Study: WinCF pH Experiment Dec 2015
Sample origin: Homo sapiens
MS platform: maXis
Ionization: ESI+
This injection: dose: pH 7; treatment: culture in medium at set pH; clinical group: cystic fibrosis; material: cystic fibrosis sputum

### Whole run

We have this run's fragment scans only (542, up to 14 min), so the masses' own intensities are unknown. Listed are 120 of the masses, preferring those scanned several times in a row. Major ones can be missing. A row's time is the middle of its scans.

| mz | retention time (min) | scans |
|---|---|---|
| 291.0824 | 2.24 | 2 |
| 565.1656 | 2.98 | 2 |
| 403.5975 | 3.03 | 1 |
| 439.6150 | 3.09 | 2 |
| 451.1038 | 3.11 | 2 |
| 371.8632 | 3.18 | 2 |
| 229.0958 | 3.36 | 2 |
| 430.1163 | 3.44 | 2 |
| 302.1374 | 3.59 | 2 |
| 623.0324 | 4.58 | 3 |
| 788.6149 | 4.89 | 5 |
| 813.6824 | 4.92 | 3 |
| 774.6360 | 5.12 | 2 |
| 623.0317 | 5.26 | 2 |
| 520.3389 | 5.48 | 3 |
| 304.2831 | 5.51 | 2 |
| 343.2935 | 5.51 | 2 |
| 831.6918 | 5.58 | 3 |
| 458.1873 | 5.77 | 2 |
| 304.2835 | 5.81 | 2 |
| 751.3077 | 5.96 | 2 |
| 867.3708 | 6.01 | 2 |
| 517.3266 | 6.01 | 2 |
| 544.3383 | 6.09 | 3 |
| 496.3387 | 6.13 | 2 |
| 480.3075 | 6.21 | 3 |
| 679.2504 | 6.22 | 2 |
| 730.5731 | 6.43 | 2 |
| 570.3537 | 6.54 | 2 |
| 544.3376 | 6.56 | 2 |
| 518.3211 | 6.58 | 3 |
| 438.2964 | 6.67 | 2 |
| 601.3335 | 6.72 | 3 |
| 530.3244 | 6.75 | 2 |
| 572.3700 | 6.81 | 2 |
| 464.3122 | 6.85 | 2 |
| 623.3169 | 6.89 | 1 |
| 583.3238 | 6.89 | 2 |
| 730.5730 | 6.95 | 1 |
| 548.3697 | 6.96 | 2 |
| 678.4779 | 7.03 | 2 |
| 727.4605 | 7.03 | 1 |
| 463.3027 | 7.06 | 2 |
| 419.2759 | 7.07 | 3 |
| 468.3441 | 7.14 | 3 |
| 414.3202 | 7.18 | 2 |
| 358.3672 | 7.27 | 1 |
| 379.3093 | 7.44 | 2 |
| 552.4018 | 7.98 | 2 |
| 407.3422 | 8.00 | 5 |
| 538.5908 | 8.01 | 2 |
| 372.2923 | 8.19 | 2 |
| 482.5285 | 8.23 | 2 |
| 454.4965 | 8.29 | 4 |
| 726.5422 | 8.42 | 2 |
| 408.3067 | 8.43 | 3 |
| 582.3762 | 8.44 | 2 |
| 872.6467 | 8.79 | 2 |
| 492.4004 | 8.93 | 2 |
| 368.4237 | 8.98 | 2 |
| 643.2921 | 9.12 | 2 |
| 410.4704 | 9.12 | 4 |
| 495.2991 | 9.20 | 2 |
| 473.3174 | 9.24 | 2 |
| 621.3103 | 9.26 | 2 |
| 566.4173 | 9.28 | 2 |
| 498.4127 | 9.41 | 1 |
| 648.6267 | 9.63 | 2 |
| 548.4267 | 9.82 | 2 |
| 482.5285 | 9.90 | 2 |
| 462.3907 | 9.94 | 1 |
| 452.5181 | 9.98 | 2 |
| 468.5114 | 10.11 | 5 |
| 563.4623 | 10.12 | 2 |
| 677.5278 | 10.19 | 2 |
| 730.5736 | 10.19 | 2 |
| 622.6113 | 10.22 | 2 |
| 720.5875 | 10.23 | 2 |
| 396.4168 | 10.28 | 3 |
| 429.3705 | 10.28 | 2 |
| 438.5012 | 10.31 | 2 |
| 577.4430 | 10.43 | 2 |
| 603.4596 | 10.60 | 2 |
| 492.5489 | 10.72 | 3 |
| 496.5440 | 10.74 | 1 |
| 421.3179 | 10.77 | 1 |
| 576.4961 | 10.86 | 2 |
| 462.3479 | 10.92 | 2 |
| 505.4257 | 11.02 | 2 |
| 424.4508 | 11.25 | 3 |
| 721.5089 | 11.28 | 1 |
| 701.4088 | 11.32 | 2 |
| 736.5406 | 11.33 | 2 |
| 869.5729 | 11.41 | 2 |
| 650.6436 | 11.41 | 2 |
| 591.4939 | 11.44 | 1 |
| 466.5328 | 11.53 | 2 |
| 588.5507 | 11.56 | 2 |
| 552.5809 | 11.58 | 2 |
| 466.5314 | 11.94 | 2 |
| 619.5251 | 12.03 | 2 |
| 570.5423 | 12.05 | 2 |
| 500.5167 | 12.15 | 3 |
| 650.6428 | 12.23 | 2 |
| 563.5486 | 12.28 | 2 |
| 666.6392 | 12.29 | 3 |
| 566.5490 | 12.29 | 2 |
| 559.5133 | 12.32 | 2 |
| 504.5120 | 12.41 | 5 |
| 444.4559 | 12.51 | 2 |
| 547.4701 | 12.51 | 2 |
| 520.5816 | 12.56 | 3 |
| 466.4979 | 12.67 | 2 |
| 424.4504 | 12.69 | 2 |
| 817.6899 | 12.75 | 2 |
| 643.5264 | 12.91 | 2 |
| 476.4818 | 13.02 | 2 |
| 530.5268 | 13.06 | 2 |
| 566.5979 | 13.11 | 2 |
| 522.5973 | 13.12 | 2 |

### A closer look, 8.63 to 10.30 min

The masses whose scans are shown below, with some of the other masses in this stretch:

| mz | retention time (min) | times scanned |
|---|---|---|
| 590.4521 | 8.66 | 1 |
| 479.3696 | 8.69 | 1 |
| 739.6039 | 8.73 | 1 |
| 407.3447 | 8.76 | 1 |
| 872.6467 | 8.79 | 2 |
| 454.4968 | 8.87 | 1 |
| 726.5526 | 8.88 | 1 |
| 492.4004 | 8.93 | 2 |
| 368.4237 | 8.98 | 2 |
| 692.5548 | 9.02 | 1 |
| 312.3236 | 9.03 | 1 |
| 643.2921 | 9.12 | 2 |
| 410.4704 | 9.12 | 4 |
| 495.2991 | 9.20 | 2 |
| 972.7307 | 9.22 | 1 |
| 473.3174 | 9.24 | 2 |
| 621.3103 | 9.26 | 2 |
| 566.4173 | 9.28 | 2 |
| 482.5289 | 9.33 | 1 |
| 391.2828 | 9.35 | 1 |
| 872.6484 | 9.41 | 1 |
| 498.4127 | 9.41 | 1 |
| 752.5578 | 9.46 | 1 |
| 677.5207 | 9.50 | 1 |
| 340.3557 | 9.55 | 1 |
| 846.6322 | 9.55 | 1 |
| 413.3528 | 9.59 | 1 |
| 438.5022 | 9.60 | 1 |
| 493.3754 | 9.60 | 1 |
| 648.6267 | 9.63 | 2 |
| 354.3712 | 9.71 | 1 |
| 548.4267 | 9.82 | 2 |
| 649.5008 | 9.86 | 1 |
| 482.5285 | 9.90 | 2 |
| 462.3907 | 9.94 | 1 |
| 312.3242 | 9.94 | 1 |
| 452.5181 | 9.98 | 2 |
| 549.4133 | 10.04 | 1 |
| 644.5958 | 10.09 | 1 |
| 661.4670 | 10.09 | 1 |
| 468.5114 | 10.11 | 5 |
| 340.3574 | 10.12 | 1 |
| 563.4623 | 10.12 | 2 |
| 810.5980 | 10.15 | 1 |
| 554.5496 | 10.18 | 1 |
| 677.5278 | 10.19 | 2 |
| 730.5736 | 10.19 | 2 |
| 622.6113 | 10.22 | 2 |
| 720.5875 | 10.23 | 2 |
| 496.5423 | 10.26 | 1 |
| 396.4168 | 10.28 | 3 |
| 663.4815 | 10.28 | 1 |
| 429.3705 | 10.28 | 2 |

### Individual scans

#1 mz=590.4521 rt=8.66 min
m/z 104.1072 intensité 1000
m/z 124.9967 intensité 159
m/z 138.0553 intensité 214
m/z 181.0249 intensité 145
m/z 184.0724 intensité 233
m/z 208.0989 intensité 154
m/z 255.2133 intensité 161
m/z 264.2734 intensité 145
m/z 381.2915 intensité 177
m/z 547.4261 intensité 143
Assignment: Best ion formula, uncertain: C32H65NO6P+.

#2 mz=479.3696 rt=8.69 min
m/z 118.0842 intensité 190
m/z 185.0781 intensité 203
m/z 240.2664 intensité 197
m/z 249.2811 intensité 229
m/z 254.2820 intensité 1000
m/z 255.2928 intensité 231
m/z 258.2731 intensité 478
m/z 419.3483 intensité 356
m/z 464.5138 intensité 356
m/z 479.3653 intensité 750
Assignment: Neutral losses: C2H4O2 to 419.3483.

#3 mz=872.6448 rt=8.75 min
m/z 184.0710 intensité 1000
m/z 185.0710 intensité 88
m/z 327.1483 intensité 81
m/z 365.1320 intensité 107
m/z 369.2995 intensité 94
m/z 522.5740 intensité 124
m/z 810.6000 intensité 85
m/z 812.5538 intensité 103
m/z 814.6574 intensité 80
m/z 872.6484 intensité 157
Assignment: [M+H]+ of PC O-44:8, C52H90NO7P (rule-based lipid annotation).
Peak formulas, by exact mass:
872.6484 C52H91NO7P+ precursor
369.2995 C22H41O4+

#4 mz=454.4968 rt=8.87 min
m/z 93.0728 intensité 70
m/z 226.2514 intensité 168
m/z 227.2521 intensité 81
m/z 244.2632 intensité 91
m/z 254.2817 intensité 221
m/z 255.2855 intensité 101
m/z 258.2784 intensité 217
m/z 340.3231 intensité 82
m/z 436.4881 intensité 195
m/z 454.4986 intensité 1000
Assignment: Best ion formula, uncertain: C30H64NO+. A better scan would help confirm this.

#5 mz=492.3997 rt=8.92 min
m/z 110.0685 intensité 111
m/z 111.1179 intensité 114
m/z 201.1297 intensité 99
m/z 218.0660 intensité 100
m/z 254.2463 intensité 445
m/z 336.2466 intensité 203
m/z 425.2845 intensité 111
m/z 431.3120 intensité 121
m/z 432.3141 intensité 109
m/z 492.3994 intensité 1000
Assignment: Best ion formula, uncertain: C28H55NNaO4+. This ion alone may not settle the call.

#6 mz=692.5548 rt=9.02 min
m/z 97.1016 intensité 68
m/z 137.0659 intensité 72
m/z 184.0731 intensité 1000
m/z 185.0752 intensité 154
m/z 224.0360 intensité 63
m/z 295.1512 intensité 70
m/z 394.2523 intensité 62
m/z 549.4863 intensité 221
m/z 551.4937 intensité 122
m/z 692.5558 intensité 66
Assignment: Lipid: PC O-30:0 (C38H78NO7P, [M+H]+).
Peak formulas, by exact mass:
692.5558 C38H79NO7P+ precursor
549.4863 C35H65O4+
97.1016 C7H13+

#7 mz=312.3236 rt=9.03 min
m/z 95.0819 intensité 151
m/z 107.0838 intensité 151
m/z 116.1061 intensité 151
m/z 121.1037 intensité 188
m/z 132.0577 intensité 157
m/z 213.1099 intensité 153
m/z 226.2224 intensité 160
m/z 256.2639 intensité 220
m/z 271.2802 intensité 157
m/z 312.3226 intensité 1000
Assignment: Best ion formula, uncertain: C20H42NO+.

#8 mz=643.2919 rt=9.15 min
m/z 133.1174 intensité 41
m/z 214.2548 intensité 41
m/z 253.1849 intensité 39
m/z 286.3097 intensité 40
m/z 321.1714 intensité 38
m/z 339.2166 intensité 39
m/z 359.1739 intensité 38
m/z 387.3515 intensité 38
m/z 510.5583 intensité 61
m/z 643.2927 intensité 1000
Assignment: Best ion formula, uncertain: C33H50NaO7P2+. This ion alone may not settle the call.

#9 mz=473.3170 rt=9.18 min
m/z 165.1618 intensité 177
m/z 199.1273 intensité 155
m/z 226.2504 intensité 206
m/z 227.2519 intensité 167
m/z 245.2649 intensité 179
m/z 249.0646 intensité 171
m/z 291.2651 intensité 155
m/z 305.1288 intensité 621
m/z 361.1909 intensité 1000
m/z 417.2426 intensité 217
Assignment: Not annotated.

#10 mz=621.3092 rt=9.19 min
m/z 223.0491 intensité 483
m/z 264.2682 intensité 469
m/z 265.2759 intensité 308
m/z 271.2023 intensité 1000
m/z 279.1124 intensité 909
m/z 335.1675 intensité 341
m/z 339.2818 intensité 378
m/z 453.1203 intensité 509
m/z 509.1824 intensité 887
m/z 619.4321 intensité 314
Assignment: Best ion formula, uncertain: C33H51O7P2+. A better scan would help confirm this.

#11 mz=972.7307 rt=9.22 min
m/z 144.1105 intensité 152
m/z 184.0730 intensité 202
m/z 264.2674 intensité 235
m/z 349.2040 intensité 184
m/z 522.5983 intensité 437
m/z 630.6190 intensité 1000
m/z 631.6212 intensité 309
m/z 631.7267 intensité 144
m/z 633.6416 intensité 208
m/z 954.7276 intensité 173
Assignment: Probably Hex2Cer 42:2;O2, C54H101NO13, as [M+H]+. Estimated probability 0.74.
Peak formulas, by exact mass:
630.6190 C42H80NO2+
349.2040 C23H27NO2+•
264.2674 C18H34N+

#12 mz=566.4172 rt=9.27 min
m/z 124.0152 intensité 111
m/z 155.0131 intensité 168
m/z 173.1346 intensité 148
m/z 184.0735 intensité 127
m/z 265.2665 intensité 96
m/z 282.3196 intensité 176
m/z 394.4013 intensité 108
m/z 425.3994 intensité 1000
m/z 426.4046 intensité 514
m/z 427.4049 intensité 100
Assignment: Best ion formula, uncertain: C29H61NO7P+. Estimated probability 0.63. Class: Glycerophospholipids.
Peak formulas, by exact mass:
425.3994 C27H53O3+ loss of C2H8NO4P
394.4013 C26H52NO+ loss of C3H9O6P
124.0152 C2H7NO3P+

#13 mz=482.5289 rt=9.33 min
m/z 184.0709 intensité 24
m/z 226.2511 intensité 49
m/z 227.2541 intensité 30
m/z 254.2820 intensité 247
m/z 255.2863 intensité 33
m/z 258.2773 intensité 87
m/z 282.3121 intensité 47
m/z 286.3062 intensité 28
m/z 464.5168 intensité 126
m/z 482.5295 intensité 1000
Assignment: Formula candidates: C32H68NO+, score 0.67. Top candidate: [M+H]+ of C32H67NO. If C32H68NO+: fragment formulas: 464.5168 C32H66N+, 258.2773 C16H36NO+, 254.2820 C17H36N+, 226.2511 C15H32N+.

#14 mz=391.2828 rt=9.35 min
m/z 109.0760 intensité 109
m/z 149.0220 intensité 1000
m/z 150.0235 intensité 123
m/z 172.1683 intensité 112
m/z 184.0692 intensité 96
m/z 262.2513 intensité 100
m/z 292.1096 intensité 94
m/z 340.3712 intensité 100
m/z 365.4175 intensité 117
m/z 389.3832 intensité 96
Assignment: Best ion formula, uncertain: C24H39O4+. Estimated probability 0.69. Class: Benzene and substituted derivatives.
Peak formulas, by exact mass:
149.0220 C8H5O3+

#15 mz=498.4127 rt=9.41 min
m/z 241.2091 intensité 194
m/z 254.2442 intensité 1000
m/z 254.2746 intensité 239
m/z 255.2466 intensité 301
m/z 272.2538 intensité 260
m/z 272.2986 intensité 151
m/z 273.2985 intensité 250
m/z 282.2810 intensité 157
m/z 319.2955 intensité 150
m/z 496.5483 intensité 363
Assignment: No annotation.

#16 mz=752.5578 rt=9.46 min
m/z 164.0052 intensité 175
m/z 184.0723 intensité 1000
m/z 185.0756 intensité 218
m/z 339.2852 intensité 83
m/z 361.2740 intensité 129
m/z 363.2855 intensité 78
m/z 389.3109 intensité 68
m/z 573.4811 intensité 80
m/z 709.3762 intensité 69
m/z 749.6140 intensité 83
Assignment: Tentatively the lipid PE O-38:5 (C43H78NO7P, [M+H]+). Estimated probability 0.65.
Peak formulas, by exact mass:
363.2855 C23H39O3+
361.2740 C23H37O3+

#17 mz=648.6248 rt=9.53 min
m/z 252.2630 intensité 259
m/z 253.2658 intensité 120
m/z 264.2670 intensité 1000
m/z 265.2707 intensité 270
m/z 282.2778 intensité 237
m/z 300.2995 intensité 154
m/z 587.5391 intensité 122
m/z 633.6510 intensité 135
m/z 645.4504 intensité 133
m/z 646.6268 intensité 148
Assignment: Lipid: Cer 18:1;O2/24:1 (C42H81NO3, [M+H]+).
Peak formulas, by exact mass:
282.2778 C18H36NO+
264.2670 C18H34N+

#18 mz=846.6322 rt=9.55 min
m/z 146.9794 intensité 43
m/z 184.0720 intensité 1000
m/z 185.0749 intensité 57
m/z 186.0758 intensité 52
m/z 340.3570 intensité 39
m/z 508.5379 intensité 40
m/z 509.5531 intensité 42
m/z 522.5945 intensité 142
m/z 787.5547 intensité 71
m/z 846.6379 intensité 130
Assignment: Best ion formula, uncertain: C50H89NO7P+. Estimated probability 0.63.
Peak formulas, by exact mass:
846.6379 C50H89NO7P+ precursor
522.5945 C36H76N+

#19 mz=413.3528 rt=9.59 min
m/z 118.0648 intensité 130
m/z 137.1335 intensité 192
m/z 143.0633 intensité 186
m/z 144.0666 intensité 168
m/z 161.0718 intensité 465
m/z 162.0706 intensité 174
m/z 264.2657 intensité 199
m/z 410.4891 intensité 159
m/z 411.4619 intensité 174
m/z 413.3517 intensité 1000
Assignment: By mass alone: 118.0648 C8H8N+.

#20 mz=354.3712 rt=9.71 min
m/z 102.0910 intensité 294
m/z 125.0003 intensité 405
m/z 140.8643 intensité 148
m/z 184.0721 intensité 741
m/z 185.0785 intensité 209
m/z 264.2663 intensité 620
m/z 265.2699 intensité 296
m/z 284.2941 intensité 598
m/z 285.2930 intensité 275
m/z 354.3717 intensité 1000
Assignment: No confident match or formula.

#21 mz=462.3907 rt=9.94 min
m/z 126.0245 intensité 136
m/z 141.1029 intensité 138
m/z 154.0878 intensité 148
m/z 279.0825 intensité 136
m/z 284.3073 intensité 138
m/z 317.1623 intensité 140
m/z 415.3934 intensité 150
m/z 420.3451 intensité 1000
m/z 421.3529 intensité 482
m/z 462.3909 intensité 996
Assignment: Neutral losses: C3H6 to 420.3451. Formula candidates: C29H52NO3+, score 0.55. Top candidate: [M+H]+ of C29H51NO3.

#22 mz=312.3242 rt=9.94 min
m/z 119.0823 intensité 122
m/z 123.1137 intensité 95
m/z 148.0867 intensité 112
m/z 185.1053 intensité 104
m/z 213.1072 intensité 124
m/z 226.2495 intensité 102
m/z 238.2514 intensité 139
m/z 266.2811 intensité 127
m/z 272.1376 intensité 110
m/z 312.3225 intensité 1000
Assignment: Best ion formula, uncertain: C20H42NO+.

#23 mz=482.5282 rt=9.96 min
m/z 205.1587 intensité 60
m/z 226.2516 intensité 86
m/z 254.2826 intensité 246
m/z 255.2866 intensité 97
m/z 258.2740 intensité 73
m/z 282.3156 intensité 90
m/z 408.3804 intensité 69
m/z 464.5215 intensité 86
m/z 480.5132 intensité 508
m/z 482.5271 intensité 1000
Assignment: Best ion formula, uncertain: C32H68NO+. A better scan would help confirm this.

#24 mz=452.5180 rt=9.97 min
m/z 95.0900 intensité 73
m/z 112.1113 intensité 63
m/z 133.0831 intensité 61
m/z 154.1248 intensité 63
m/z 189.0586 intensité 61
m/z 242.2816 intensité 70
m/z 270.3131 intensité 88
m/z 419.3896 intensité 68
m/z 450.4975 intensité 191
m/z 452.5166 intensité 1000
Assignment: Best ion formula, uncertain: C31H66N+. A better scan would help confirm this.

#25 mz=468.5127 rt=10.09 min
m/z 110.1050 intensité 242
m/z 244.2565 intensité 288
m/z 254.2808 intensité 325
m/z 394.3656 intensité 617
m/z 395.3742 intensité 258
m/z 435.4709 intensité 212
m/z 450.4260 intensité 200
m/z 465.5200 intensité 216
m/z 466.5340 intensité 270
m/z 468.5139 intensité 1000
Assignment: Best ion formula, uncertain: C31H66NO+. A better scan would help confirm this. Much of the strong signal is not assigned to this ion.

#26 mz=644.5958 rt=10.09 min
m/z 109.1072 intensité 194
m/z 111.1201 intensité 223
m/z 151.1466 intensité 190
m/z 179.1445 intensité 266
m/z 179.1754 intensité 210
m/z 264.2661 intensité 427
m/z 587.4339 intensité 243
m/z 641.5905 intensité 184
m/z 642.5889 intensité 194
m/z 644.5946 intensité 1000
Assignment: Best ion formula, uncertain: C40H79NNaO3+. This ion alone may not settle the call.

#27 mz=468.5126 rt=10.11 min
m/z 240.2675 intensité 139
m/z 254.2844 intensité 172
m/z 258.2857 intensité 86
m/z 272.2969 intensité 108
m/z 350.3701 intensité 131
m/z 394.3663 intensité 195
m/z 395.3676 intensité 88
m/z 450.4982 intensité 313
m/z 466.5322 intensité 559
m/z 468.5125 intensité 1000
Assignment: Best ion formula, uncertain: C31H66NO+. A better scan would help confirm this.

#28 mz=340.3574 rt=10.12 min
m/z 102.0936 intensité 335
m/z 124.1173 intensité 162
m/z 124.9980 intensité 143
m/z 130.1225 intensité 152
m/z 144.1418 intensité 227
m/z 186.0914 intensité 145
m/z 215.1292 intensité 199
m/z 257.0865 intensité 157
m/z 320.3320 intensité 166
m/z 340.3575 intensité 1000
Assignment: Best ion formula, uncertain: C22H46NO+. A better scan would help confirm this. Much of the strong signal is not assigned to this ion.

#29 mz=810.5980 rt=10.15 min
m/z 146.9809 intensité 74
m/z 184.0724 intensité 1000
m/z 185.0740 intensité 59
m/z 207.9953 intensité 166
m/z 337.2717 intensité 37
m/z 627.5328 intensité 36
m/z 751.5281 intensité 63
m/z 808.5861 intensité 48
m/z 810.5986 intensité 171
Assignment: Ion formula C44H86NNaO8P+; adduct and structure open. Estimated probability 0.95. Class: Glycerophospholipids.
Peak formulas, by exact mass:
810.5986 C44H86NNaO8P+ precursor
146.9809 C2H5NaO4P+

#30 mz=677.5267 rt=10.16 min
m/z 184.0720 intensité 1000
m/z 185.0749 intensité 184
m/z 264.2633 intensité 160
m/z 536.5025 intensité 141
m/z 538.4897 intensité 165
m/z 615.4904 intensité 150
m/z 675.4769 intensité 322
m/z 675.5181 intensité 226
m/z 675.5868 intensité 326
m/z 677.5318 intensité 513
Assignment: Not annotated.

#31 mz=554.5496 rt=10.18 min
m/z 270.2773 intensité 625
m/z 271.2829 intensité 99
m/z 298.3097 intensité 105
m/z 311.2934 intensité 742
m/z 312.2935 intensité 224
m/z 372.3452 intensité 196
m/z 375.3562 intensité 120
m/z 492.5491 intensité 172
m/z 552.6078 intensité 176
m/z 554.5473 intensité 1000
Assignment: Best ion formula, uncertain: C35H72NO3+. Estimated probability 0.54.
Peak formulas, by exact mass:
554.5473 C35H72NO3+ precursor
492.5491 C34H70N+ loss of CH2O3
372.3452 C22H46NO3+ loss of C13H26
311.2934 C20H39O2+
298.3097 C19H40NO+
270.2773 C17H36NO+

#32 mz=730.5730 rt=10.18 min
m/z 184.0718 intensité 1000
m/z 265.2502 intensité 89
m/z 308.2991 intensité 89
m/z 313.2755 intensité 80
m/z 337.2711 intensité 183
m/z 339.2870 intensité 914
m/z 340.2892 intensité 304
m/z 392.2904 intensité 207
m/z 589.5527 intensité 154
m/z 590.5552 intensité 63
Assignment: Ion formula C41H81NO7P+; adduct and structure open. Estimated probability 0.99. Class: Glycerophospholipids.
Peak formulas, by exact mass:
589.5527 C39H73O3+ loss of C2H8NO4P
392.2904 C20H43NO4P+
339.2870 C21H39O3+
337.2711 C21H37O3+
265.2502 C18H33O+

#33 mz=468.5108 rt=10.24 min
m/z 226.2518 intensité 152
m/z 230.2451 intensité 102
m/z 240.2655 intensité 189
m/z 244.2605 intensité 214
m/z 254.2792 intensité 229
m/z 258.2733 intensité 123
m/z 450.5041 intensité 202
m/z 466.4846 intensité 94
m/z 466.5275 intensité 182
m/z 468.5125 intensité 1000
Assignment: Best ion formula, uncertain: C31H66NO+.

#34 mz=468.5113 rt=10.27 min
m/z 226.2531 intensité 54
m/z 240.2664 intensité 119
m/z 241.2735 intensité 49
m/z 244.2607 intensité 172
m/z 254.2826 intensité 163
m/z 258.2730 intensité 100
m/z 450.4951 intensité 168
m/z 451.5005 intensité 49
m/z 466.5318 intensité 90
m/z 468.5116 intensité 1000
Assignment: Best ion formula, uncertain: C31H66NO+.

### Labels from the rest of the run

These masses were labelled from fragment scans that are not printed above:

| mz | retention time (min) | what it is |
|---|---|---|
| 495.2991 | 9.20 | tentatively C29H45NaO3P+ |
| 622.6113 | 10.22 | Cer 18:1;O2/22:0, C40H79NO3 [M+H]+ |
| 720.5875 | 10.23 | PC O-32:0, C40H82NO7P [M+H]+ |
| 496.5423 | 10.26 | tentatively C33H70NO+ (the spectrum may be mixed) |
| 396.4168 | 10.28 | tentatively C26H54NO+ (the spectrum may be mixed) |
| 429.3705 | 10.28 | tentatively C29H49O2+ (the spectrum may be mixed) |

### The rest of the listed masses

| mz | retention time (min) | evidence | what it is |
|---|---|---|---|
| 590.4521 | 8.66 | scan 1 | tentatively C32H65NO6P+ |
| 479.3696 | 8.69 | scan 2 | no label |
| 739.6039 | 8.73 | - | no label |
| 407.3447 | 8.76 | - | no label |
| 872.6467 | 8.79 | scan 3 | PC O-44:8, C52H90NO7P [M+H]+ |
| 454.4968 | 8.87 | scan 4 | tentatively C30H64NO+ |
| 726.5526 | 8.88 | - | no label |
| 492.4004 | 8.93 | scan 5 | tentatively C28H55NNaO4+ |
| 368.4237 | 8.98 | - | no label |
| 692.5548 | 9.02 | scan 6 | PC O-30:0, C38H78NO7P [M+H]+ |
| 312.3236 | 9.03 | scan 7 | tentatively C20H42NO+ |
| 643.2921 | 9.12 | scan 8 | tentatively C33H50NaO7P2+ |
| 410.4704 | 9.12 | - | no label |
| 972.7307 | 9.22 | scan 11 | likely Hex2Cer 42:2;O2, C54H101NO13 [M+H]+ |
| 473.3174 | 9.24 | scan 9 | no label |
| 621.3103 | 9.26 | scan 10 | tentatively C33H51O7P2+ |
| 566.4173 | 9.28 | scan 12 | tentatively C29H61NO7P+ |
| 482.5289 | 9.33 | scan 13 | no label |
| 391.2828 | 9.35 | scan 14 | tentatively C24H39O4+ |
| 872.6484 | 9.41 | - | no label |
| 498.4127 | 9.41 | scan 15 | no label |
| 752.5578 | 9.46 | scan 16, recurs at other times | tentatively PE O-38:5, C43H78NO7P [M+H]+ (perhaps background, or a peak's tail) |
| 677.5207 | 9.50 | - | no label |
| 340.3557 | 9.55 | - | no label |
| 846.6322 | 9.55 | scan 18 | tentatively C50H89NO7P+ |
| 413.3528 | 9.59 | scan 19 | no label |
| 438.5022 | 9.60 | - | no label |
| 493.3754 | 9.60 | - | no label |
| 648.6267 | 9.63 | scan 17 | Cer 18:1;O2/24:1, C42H81NO3 [M+H]+ |
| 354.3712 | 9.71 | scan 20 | no label |
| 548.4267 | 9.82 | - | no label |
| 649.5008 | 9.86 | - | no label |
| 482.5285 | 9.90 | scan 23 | tentatively C32H68NO+ |
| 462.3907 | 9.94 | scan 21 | no label |
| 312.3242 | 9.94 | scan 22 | tentatively C20H42NO+ |
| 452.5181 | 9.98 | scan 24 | tentatively C31H66N+ |
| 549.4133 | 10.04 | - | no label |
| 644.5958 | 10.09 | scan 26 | tentatively C40H79NNaO3+ |
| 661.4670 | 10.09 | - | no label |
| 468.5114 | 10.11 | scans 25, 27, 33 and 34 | tentatively C31H66NO+ (the spectrum may be mixed) |
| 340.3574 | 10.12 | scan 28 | tentatively C22H46NO+ (the spectrum may be mixed) |
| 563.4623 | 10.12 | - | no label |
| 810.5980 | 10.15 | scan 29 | C44H86NNaO8P+ |
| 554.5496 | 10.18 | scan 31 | tentatively C35H72NO3+ |
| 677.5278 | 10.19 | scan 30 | no label |
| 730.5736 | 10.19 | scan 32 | C41H81NO7P+ |
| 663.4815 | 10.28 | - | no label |